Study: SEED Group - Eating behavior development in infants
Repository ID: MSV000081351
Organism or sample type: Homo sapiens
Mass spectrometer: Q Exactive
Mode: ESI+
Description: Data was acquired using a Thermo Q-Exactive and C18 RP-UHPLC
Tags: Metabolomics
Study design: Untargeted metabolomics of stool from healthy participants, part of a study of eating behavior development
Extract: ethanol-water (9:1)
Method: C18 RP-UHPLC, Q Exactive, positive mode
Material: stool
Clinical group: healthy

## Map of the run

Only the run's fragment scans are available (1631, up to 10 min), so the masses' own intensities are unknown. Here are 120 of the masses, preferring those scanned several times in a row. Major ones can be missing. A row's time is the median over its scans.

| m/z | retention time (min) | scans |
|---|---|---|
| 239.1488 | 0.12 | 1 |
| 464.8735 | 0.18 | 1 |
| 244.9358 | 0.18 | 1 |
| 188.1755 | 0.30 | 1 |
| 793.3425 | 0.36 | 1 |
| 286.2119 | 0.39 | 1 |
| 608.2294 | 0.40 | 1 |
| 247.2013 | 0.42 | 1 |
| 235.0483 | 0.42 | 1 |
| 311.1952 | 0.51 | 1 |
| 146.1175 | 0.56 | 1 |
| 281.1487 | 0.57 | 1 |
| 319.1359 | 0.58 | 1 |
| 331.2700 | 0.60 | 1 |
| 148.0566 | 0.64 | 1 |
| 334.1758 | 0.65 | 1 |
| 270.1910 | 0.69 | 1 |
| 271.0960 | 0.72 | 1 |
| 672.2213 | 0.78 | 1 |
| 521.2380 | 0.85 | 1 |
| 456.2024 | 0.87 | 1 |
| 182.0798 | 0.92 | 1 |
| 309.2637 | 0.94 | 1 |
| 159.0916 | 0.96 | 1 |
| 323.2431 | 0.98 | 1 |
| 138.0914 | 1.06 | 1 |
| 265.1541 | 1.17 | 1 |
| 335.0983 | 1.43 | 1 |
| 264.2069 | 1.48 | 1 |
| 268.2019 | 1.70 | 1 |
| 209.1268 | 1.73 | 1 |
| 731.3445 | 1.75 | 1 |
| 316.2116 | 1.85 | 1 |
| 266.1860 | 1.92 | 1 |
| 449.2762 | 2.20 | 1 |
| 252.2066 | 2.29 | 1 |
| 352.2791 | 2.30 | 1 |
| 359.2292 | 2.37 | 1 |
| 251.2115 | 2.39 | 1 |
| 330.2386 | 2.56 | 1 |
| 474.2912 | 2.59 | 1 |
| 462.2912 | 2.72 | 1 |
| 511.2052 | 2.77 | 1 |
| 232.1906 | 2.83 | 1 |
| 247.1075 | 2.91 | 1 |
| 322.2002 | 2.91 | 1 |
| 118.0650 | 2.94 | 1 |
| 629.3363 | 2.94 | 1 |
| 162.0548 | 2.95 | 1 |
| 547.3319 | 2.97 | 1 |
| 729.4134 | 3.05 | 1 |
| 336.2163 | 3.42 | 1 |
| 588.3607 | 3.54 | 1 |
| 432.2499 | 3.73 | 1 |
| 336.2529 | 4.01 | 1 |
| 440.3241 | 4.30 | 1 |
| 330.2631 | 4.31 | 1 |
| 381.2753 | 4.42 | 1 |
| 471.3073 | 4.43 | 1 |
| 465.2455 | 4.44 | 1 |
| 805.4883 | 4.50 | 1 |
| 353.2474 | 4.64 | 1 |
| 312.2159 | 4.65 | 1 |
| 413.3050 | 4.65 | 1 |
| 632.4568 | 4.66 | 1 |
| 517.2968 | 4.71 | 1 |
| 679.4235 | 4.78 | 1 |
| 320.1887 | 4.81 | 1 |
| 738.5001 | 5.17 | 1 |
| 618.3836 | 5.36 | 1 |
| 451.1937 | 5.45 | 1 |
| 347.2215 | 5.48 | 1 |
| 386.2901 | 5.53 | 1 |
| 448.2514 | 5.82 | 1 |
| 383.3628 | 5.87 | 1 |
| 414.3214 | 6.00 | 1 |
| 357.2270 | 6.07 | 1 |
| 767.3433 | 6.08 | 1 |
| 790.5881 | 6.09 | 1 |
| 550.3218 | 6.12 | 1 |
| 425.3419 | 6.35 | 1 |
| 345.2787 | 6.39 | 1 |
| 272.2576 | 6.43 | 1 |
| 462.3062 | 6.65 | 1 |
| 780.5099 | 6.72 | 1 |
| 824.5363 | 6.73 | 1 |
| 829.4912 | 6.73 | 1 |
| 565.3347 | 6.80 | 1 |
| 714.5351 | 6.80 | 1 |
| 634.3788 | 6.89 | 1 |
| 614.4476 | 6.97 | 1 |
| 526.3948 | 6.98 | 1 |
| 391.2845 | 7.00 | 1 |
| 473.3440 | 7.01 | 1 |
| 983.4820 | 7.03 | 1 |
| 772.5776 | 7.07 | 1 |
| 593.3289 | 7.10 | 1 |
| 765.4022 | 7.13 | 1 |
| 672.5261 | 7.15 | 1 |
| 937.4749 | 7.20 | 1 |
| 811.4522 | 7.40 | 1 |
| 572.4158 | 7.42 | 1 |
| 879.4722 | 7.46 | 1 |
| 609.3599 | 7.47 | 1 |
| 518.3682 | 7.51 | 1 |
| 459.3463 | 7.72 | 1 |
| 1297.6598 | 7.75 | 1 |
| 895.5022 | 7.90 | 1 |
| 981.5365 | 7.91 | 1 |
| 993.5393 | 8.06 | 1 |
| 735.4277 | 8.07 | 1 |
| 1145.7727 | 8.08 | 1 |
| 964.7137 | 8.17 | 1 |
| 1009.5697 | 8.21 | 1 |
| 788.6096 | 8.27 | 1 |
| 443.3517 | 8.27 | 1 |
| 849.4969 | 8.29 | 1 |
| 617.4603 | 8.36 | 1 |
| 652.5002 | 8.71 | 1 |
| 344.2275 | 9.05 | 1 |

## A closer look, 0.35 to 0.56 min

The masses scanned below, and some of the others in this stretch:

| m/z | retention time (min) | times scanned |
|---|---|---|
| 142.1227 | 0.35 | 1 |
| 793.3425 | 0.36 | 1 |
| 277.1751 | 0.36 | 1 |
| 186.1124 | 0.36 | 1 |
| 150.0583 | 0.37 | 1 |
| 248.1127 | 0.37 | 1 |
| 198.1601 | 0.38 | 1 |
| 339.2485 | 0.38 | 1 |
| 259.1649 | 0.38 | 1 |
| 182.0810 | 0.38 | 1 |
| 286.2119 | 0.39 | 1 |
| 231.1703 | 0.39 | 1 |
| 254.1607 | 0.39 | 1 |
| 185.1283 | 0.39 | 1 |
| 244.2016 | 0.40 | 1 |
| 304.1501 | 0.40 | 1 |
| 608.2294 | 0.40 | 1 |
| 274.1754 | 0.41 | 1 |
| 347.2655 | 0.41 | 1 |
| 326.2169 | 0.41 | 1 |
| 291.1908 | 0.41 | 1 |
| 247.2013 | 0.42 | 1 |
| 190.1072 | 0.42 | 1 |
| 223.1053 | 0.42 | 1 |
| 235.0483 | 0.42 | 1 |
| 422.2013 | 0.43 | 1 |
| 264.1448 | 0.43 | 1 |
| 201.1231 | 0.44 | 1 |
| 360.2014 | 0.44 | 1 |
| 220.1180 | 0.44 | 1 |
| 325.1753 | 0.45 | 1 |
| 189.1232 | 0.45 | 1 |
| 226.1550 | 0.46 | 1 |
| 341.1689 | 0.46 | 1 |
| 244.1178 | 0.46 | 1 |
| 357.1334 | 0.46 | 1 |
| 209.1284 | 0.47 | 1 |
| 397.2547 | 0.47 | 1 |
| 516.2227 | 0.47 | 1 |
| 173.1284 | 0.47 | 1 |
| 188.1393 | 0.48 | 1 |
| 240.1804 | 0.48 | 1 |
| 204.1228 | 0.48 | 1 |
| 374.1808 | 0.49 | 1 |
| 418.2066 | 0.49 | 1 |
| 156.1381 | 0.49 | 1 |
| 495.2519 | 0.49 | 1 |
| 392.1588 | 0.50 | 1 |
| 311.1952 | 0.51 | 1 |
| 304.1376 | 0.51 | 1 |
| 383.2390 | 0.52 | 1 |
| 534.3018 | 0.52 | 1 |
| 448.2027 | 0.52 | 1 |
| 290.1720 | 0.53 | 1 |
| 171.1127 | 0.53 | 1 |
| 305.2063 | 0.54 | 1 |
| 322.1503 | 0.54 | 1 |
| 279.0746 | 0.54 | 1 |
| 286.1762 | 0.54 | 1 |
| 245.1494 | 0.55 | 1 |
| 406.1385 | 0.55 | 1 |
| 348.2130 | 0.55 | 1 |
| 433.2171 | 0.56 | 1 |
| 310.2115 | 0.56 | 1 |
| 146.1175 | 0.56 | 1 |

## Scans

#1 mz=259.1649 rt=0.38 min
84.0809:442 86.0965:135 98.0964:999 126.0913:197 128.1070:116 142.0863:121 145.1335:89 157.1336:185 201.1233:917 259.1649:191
Ion C12H23N2O4+, likely [M+H]+ of C12H22N2O4; structure open.
Peaks: 259.1649: C12H23N2O4+ (precursor); 201.1233: C9H17N2O3+; 157.1336: C8H17N2O+; 145.1335: C7H17N2O+; 142.0863: C7H12NO2+; 128.1070: C7H14NO+; 126.0913: C7H12NO+; 98.0964: C6H12N+; 86.0965: C5H12N+; 84.0809: C5H10N+

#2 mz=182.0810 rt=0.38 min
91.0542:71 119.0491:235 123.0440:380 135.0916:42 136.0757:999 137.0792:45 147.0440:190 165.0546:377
Level 2: Tyrosine | C9H11NO3 | [M+H]+ | NC(Cc1ccc(O)cc1)C(=O)O.
Peaks: 165.0546: C9H9O3+; 147.0440: C9H7O2+; 136.0757: C8H10NO+; 123.0440: C7H7O2+; 119.0491: C8H7O+; 91.0542: C7H7+

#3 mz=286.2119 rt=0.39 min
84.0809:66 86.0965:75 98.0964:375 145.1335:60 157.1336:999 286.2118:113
Ion C14H28N3O3+, likely [M+H]+ of C14H27N3O3; structure open.
Peaks: 286.2118: C14H28N3O3+ (precursor); 157.1336: C8H17N2O+; 145.1335: C7H17N2O+; 98.0964: C6H12N+; 86.0965: C5H12N+; 84.0809: C5H10N+

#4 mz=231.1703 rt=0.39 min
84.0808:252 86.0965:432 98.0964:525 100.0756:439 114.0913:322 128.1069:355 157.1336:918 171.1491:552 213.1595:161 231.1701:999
Ion C11H23N2O3+, likely [M+H]+ of C11H22N2O3; structure open.
Peaks: 231.1701: C11H23N2O3+ (precursor); 213.1595: C11H21N2O2+; 171.1491: C9H19N2O+; 157.1336: C8H17N2O+; 128.1069: C7H14NO+; 114.0913: C6H12NO+; 100.0756: C5H10NO+; 98.0964: C6H12N+; 86.0965: C5H12N+; 84.0808: C5H10N+

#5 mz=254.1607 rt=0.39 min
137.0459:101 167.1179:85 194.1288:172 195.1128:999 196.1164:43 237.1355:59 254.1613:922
Ion formula C11H20N5O2+; adduct and structure open.
Peaks: 254.1613: C11H20N5O2+ (precursor); 237.1355: C11H17N4O2+; 195.1128: C10H15N2O2+; 194.1288: C10H16N3O+; 167.1179: C9H15N2O+; 137.0459: C5H5N4O+

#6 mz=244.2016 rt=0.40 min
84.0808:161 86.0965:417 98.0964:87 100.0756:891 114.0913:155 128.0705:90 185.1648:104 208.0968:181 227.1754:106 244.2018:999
Ion C12H26N3O2+, likely [M+H]+ of C12H25N3O2; structure open.
Chance of each structure for C12H25N3O2 [M+H]+: CC(=O)NCCCCC(=O)NCCCCCN (in silico) (0.07); CC(=O)NCCCCCNCCCNC(C)=O (in silico) (0.04); none of these (0.89)
Peaks: 244.2018: C12H26N3O2+ (precursor); 227.1754: C12H23N2O2+; 185.1648: C10H21N2O+; 128.0705: C6H10NO2+; 114.0913: C6H12NO+; 100.0756: C5H10NO+; 98.0964: C6H12N+; 86.0965: C5H12N+; 84.0808: C5H10N+

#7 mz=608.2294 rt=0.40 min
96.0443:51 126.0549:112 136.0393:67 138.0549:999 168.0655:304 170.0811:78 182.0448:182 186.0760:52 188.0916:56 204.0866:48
Ion formula C24H38N3O15+; adduct and structure open. Likely class: Organooxygen compounds.
Peaks: 204.0866: C8H14NO5+; 188.0916: C8H14NO4+; 186.0760: C8H12NO4+; 182.0448: C8H8NO4+; 170.0811: C8H12NO3+; 168.0655: C8H10NO3+; 138.0549: C7H8NO2+; 136.0393: C7H6NO2+; 126.0549: C6H8NO2+; 96.0443: C5H6NO+

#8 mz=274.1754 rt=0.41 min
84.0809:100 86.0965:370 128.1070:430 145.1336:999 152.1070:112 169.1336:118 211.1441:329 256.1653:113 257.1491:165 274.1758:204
Ion C12H24N3O4+, likely [M+H]+ of C12H23N3O4; structure open. Likely class: Carboxylic acids and derivatives.
Chance of each structure for C12H23N3O4 [M+H]+: CC(=O)NCCCCCNC(=O)CCC(N)C(=O)O (in silico) (0.17); none of these (0.83)
Peaks: 274.1758: C12H24N3O4+ (precursor); 257.1491: C12H21N2O4+; 256.1653: C12H22N3O3+; 211.1441: C11H19N2O2+; 169.1336: C9H17N2O+; 152.1070: C9H14NO+; 145.1336: C7H17N2O+; 128.1070: C7H14NO+; 86.0965: C5H12N+; 84.0809: C5H10N+

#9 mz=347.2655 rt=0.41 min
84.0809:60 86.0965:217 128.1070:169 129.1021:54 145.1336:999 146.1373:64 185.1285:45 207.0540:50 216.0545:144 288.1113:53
Small ions: 86.0965 C5H12N+, 84.0809 C5H10N+.

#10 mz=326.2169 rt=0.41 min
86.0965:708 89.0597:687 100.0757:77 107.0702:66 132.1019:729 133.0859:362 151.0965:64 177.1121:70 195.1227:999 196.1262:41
Ion formula C14H32NO7+; adduct and structure open. Another ion of the same compound would help confirm this.
Peaks: 195.1227: C8H19O5+; 177.1121: C8H17O4+; 151.0965: C6H15O4+; 132.1019: C6H14NO2+; 107.0702: C4H11O3+; 100.0757: C5H10NO+; 89.0597: C4H9O2+; 86.0965: C5H12N+

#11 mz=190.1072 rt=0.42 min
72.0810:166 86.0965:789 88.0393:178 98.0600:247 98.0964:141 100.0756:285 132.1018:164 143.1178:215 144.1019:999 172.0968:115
Ion formula C8H16NO4+; adduct and structure open.
Peaks: 172.0968: C8H14NO3+; 144.1019: C7H14NO2+; 132.1018: C6H14NO2+; 100.0756: C5H10NO+; 98.0964: C6H12N+; 98.0600: C5H8NO+; 88.0393: C3H6NO2+; 86.0965: C5H12N+; 72.0810: C4H10N+

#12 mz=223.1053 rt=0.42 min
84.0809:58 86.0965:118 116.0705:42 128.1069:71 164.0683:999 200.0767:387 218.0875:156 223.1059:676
Tentative composition C9H16N2NaO3+. Another ion of the same compound would help confirm this.
Peaks: 223.1059: C9H16N2NaO3+ (precursor); 164.0683: C7H11NNaO2+; 128.1069: C7H14NO+; 116.0705: C5H10NO2+; 86.0965: C5H12N+; 84.0809: C5H10N+

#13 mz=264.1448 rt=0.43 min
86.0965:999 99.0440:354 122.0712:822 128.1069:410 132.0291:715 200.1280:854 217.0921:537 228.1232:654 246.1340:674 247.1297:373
Tentative composition C11H22NO6+.
Peaks: 246.1340: C11H20NO5+; 228.1232: C11H18NO4+; 200.1280: C10H18NO3+; 132.0291: C4H6NO4+; 128.1069: C7H14NO+; 99.0440: C5H7O2+; 86.0965: C5H12N+

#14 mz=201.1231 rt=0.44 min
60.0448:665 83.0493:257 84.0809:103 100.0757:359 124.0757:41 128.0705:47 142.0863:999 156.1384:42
Tentative composition C9H17N2O3+.
Peaks: 142.0863: C7H12NO2+; 128.0705: C6H10NO2+; 124.0757: C7H10NO+; 100.0757: C5H10NO+; 84.0809: C5H10N+; 83.0493: C5H7O+; 60.0448: C2H6NO+

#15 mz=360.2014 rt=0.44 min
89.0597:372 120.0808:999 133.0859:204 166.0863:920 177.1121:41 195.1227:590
Formula candidates: C17H30NO7+, score 0.87. Assuming C17H30NO7+: fragments: 195.1227 C8H19O5+, 177.1121 C8H17O4+, 166.0863 C9H12NO2+, 89.0597 C4H9O2+.

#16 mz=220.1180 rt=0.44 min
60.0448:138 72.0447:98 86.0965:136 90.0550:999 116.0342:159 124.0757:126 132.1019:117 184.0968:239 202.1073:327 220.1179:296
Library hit: pantothenic acid; C9H17NO5; [M+H]+; CC(C)(CO)C(O)C(=O)NCCC(=O)O.
Peaks: 220.1179: C9H18NO5+ (precursor); 202.1073: C9H16NO4+; 184.0968: C9H14NO3+; 124.0757: C7H10NO+; 116.0342: C4H6NO3+ from *C(=O)NCCC(=O)O; 90.0550: C3H8NO2+; 86.0965: C5H12N+; 72.0447: C3H6NO+

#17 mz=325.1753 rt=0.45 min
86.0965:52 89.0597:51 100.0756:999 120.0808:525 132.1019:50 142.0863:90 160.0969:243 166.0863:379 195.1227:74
Tentative composition C16H25N2O5+. A better scan would help confirm this.
Peaks: 195.1227: C8H19O5+; 166.0863: C9H12NO2+; 160.0969: C7H14NO3+; 142.0863: C7H12NO2+; 132.1019: C6H14NO2+; 120.0808: C8H10N+; 100.0756: C5H10NO+; 89.0597: C4H9O2+; 86.0965: C5H12N+

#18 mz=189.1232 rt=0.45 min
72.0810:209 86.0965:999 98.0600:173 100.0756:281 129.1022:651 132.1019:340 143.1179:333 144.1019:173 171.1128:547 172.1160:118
Ion formula C8H17N2O3+; adduct and structure open. Likely class: Carboxylic acids and derivatives.
Peaks: 171.1128: C8H15N2O2+; 144.1019: C7H14NO2+; 143.1179: C7H15N2O+; 132.1019: C6H14NO2+; 129.1022: C6H13N2O+; 100.0756: C5H10NO+; 98.0600: C5H8NO+; 86.0965: C5H12N+; 72.0810: C4H10N+

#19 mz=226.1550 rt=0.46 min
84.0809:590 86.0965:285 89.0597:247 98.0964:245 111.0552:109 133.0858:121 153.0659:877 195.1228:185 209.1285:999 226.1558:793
Ion formula C11H20N3O2+; adduct and structure open.
Peaks: 226.1558: C11H20N3O2+ (precursor); 209.1285: C11H17N2O2+; 153.0659: C7H9N2O2+; 111.0552: C5H7N2O+; 98.0964: C6H12N+; 86.0965: C5H12N+; 84.0809: C5H10N+

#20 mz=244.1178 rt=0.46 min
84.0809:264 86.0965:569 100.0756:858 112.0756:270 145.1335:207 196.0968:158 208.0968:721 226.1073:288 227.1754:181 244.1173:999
Tentative composition C11H18NO5+.
Peaks: 244.1173: C11H18NO5+ (precursor); 226.1073: C11H16NO4+; 208.0968: C11H14NO3+; 196.0968: C10H14NO3+; 112.0756: C6H10NO+; 100.0756: C5H10NO+; 86.0965: C5H12N+; 84.0809: C5H10N+

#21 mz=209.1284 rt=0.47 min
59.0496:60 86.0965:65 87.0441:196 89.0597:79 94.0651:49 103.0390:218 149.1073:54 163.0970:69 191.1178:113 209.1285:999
Tentative composition C11H17N2O2+.
Peaks: 209.1285: C11H17N2O2+ (precursor); 191.1178: C11H15N2O+; 149.1073: C9H13N2+; 94.0651: C6H8N+; 87.0441: C4H7O2+; 86.0965: C5H12N+; 59.0496: C3H7O+

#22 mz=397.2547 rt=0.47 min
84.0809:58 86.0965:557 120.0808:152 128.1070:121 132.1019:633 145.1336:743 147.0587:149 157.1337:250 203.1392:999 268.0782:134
Ion C16H34N6NaO4+, likely [2M+Na]+ of C8H17N3O2; structure open. Another ion of the same compound would help confirm this.
Peaks: 203.1392: C9H19N2O3+; 157.1337: C8H17N2O+; 145.1336: C7H17N2O+; 132.1019: C6H14NO2+; 128.1070: C7H14NO+; 120.0808: C8H10N+; 86.0965: C5H12N+; 84.0809: C5H10N+

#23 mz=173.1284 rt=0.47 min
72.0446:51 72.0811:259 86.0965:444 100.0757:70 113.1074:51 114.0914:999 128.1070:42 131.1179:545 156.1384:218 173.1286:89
Neutral formula C8H16N2O2 ([M+H]+); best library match N-(4-acetamidobutyl)acetamide, SMILES CC(=O)NCCCCNC(C)=O.
Peaks: 173.1286: C8H17N2O2+ (precursor); 131.1179: C6H15N2O+; 128.1070: C7H14NO+; 114.0914: C6H12NO+ from *CCCCNC(C)=O; 113.1074: C6H13N2+; 100.0757: C5H10NO+ from *CCCNC(C)=O; 86.0965: C5H12N+; 72.0811: C4H10N+; 72.0446: C3H6NO+

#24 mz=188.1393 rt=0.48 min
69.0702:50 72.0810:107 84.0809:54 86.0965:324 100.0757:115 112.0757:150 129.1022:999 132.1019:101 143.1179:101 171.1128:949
Ion C8H18N3O2+, likely [M+H]+ of C8H17N3O2; structure open.
Chance of each structure for C8H17N3O2 [M+H]+: CC(=O)NCCCCCNC(N)=O (in silico) (0.19); none of these (0.81)
Peaks: 171.1128: C8H15N2O2+; 143.1179: C7H15N2O+; 132.1019: C6H14NO2+; 129.1022: C6H13N2O+; 112.0757: C6H10NO+; 100.0757: C5H10NO+; 86.0965: C5H12N+; 84.0809: C5H10N+; 72.0810: C4H10N+; 69.0702: C5H9+

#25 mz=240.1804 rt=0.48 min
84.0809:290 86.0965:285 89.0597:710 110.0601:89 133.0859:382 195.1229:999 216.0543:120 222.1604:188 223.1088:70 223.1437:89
Tentative composition C10H26NO5+.
Peaks: 195.1229: C8H19O5+; 89.0597: C4H9O2+

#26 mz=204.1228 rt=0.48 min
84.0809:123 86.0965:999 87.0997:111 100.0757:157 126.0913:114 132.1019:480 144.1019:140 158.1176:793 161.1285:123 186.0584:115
Ion formula C9H18NO4+; adduct and structure open. Likely class: Carboxylic acids and derivatives.
Peaks: 158.1176: C8H16NO2+; 144.1019: C7H14NO2+; 132.1019: C6H14NO2+; 126.0913: C7H12NO+; 100.0757: C5H10NO+; 86.0965: C5H12N+; 84.0809: C5H10N+

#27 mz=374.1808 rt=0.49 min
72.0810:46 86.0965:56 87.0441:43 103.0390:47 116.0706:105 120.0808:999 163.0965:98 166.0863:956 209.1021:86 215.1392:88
Small ions: 120.0808 C8H10N+, 116.0706 C5H10NO2+, 86.0965 C5H12N+.

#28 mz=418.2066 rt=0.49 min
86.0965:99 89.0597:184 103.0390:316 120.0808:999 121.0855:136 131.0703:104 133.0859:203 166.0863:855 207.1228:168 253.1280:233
Formula candidates: C19H32NO9+, score 0.76. Assuming C19H32NO9+: fragments: 253.1280 C10H21O7+, 207.1228 C9H19O5+, 166.0863 C9H12NO2+, 131.0703 C6H11O3+, 103.0390 C4H7O3+, 89.0597 C4H9O2+.

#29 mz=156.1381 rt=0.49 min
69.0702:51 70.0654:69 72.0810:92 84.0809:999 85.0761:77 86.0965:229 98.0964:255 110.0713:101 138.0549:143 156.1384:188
Ion formula C9H18NO+; adduct and structure open.
Peaks: 156.1384: C9H18NO+ (precursor); 98.0964: C6H12N+; 86.0965: C5H12N+; 84.0809: C5H10N+; 72.0810: C4H10N+; 70.0654: C4H8N+; 69.0702: C5H9+

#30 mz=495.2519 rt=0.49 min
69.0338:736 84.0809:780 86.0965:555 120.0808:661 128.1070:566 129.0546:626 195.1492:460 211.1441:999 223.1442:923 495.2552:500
Formula candidates: C25H39N2O6S+, score 0.55. If right, neutral C25H38N2O6S, [M+H]+. Assuming C25H39N2O6S+: fragment formulas: 223.1442 C12H19N2O2+, 211.1441 C11H19N2O2+, 195.1492 C11H19N2O+, 129.0546 C6H9O3+, 128.1070 C7H14NO+, 120.0808 C8H10N+, 86.0965 C5H12N+, 84.0809 C5H10N+, 69.0338 C4H5O+.

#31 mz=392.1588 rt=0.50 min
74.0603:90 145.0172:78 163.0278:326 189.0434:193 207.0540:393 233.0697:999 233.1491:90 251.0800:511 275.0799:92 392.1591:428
Small ions: 74.0603 C3H8NO+.

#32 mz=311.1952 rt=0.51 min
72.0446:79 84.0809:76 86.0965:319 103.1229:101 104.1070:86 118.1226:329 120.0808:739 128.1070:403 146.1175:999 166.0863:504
Tentative composition C16H27N2O4+. The call may need more than this one scan.
Peaks: 166.0863: C9H12NO2+; 146.1175: C7H16NO2+; 128.1070: C7H14NO+; 120.0808: C8H10N+; 118.1226: C6H16NO+; 104.1070: C5H14NO+; 103.1229: C5H15N2+; 86.0965: C5H12N+; 84.0809: C5H10N+; 72.0446: C3H6NO+

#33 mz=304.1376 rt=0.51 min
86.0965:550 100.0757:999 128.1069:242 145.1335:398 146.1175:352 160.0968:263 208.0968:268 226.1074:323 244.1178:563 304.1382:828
Tentative composition C13H22NO7+.
Peaks: 304.1382: C13H22NO7+ (precursor); 244.1178: C11H18NO5+; 226.1074: C11H16NO4+; 208.0968: C11H14NO3+; 160.0968: C7H14NO3+; 146.1175: C7H16NO2+; 128.1069: C7H14NO+; 100.0757: C5H10NO+; 86.0965: C5H12N+

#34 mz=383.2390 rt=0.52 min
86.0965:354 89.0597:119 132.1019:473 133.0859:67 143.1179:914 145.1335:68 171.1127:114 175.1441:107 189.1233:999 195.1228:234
Small ions: 89.0597 C4H9O2+, 86.0965 C5H12N+.

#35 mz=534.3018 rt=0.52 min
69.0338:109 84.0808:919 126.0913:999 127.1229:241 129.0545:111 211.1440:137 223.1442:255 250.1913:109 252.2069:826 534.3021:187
Small ions: 127.1229 C7H15N2+, 84.0808 C5H10N+, 69.0338 C4H5O+. Formula candidates: C24H44N3O10+, score 0.31.

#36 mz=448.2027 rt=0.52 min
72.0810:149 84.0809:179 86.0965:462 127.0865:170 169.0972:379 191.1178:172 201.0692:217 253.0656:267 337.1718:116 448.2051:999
Small ions: 86.0965 C5H12N+, 84.0809 C5H10N+, 72.0810 C4H10N+. Formula candidates: C29H26N3O2+, score 0.23.

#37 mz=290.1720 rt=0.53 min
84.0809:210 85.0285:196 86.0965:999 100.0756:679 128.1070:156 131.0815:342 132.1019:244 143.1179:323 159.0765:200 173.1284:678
Ion C12H24N3O5+, likely [M+H]+ of C12H23N3O5; structure open.
Chance of each structure for C12H23N3O5 [M+H]+: Ser-Ala-Ile, CCC(C)C(NC(=O)C(C)NC(=O)C(N)CO)C(=O)O (0.13); Ser-Ala-Leu, CC(C)CC(NC(=O)C(C)NC(=O)C(N)CO)C(=O)O (0.03); none of these (0.84)
Peaks: 173.1284: C8H17N2O2+; 159.0765: C6H11N2O3+; 143.1179: C7H15N2O+; 132.1019: C6H14NO2+; 131.0815: C5H11N2O2+; 128.1070: C7H14NO+; 100.0756: C5H10NO+; 86.0965: C5H12N+; 85.0285: C4H5O2+; 84.0809: C5H10N+

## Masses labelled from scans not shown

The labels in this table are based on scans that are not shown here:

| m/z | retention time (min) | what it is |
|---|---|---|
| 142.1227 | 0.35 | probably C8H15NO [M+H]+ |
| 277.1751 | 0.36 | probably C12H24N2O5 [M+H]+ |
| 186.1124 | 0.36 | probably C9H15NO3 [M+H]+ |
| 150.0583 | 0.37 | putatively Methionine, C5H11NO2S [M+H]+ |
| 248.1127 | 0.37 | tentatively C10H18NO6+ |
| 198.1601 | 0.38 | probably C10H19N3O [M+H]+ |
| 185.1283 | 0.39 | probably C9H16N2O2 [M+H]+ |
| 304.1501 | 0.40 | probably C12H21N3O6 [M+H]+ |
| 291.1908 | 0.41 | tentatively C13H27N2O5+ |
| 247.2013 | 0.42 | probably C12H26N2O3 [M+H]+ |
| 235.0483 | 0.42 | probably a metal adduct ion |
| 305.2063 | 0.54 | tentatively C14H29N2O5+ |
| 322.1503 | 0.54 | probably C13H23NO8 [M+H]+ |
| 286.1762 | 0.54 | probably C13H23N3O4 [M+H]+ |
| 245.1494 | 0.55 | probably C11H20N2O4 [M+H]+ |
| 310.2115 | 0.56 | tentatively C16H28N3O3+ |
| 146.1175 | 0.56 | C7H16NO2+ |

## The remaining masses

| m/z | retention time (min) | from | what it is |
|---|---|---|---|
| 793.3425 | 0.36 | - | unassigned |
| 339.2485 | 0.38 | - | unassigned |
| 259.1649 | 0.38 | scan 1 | probably C12H22N2O4 [M+H]+ |
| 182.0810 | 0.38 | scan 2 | putatively Tyrosine, C9H11NO3 [M+H]+ |
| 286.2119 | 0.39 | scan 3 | probably C14H27N3O3 [M+H]+ |
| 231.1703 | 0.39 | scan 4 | probably C11H22N2O3 [M+H]+ |
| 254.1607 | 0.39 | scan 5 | C11H20N5O2+ |
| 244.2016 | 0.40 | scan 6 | probably C12H25N3O2 [M+H]+ |
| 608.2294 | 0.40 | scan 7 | C24H38N3O15+ |
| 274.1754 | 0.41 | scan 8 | probably C12H23N3O4 [M+H]+ |
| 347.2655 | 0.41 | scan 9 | unassigned |
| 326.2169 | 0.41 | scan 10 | probably C14H32NO7+ |
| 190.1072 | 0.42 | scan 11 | C8H16NO4+ |
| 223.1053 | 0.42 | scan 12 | tentatively C9H16N2NaO3+ |
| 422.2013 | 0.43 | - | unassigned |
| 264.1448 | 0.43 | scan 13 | tentatively C11H22NO6+ |
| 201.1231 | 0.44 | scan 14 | tentatively C9H17N2O3+ |
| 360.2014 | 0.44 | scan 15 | unassigned |
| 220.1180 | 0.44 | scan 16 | putatively pantothenic acid, C9H17NO5 [M+H]+ |
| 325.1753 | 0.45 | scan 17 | tentatively C16H25N2O5+ |
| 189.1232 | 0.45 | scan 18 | C8H17N2O3+ |
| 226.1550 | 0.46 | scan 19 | C11H20N3O2+ |
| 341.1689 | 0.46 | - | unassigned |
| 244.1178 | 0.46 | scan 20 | tentatively C11H18NO5+ |
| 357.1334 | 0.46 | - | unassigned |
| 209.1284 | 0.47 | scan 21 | tentatively C11H17N2O2+ |
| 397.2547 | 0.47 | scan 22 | probably C8H17N3O2 [2M+Na]+ |
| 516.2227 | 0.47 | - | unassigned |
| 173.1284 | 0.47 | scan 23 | putatively N-(4-acetamidobutyl)acetamide, C8H16N2O2 [M+H]+ |
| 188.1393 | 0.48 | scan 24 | probably C8H17N3O2 [M+H]+ |
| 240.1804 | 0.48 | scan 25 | tentatively C10H26NO5+ |
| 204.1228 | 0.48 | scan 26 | C9H18NO4+ |
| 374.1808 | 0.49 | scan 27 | unassigned |
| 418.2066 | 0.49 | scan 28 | unassigned |
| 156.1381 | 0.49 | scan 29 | C9H18NO+ |
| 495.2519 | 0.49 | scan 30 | unassigned |
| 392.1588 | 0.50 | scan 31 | unassigned |
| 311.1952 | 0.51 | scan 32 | tentatively C16H27N2O4+ |
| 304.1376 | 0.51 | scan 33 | tentatively C13H22NO7+ |
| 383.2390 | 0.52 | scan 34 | unassigned |
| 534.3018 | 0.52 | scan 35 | unassigned |
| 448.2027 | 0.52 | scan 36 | unassigned |
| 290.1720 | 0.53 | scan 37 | probably C12H23N3O5 [M+H]+ |
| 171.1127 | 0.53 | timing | probably [M+H-NH3]+ of the molecule that gives 188.1393 (C8H17N3O2) |
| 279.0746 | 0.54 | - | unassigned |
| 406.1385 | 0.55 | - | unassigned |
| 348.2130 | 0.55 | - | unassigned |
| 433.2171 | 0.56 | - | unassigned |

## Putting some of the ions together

- At 0.48 min, 2 masses probably come from one molecule, C8H17N3O2: 188.1393 [M+H]+ and 171.1127 [M+H-NH3]+.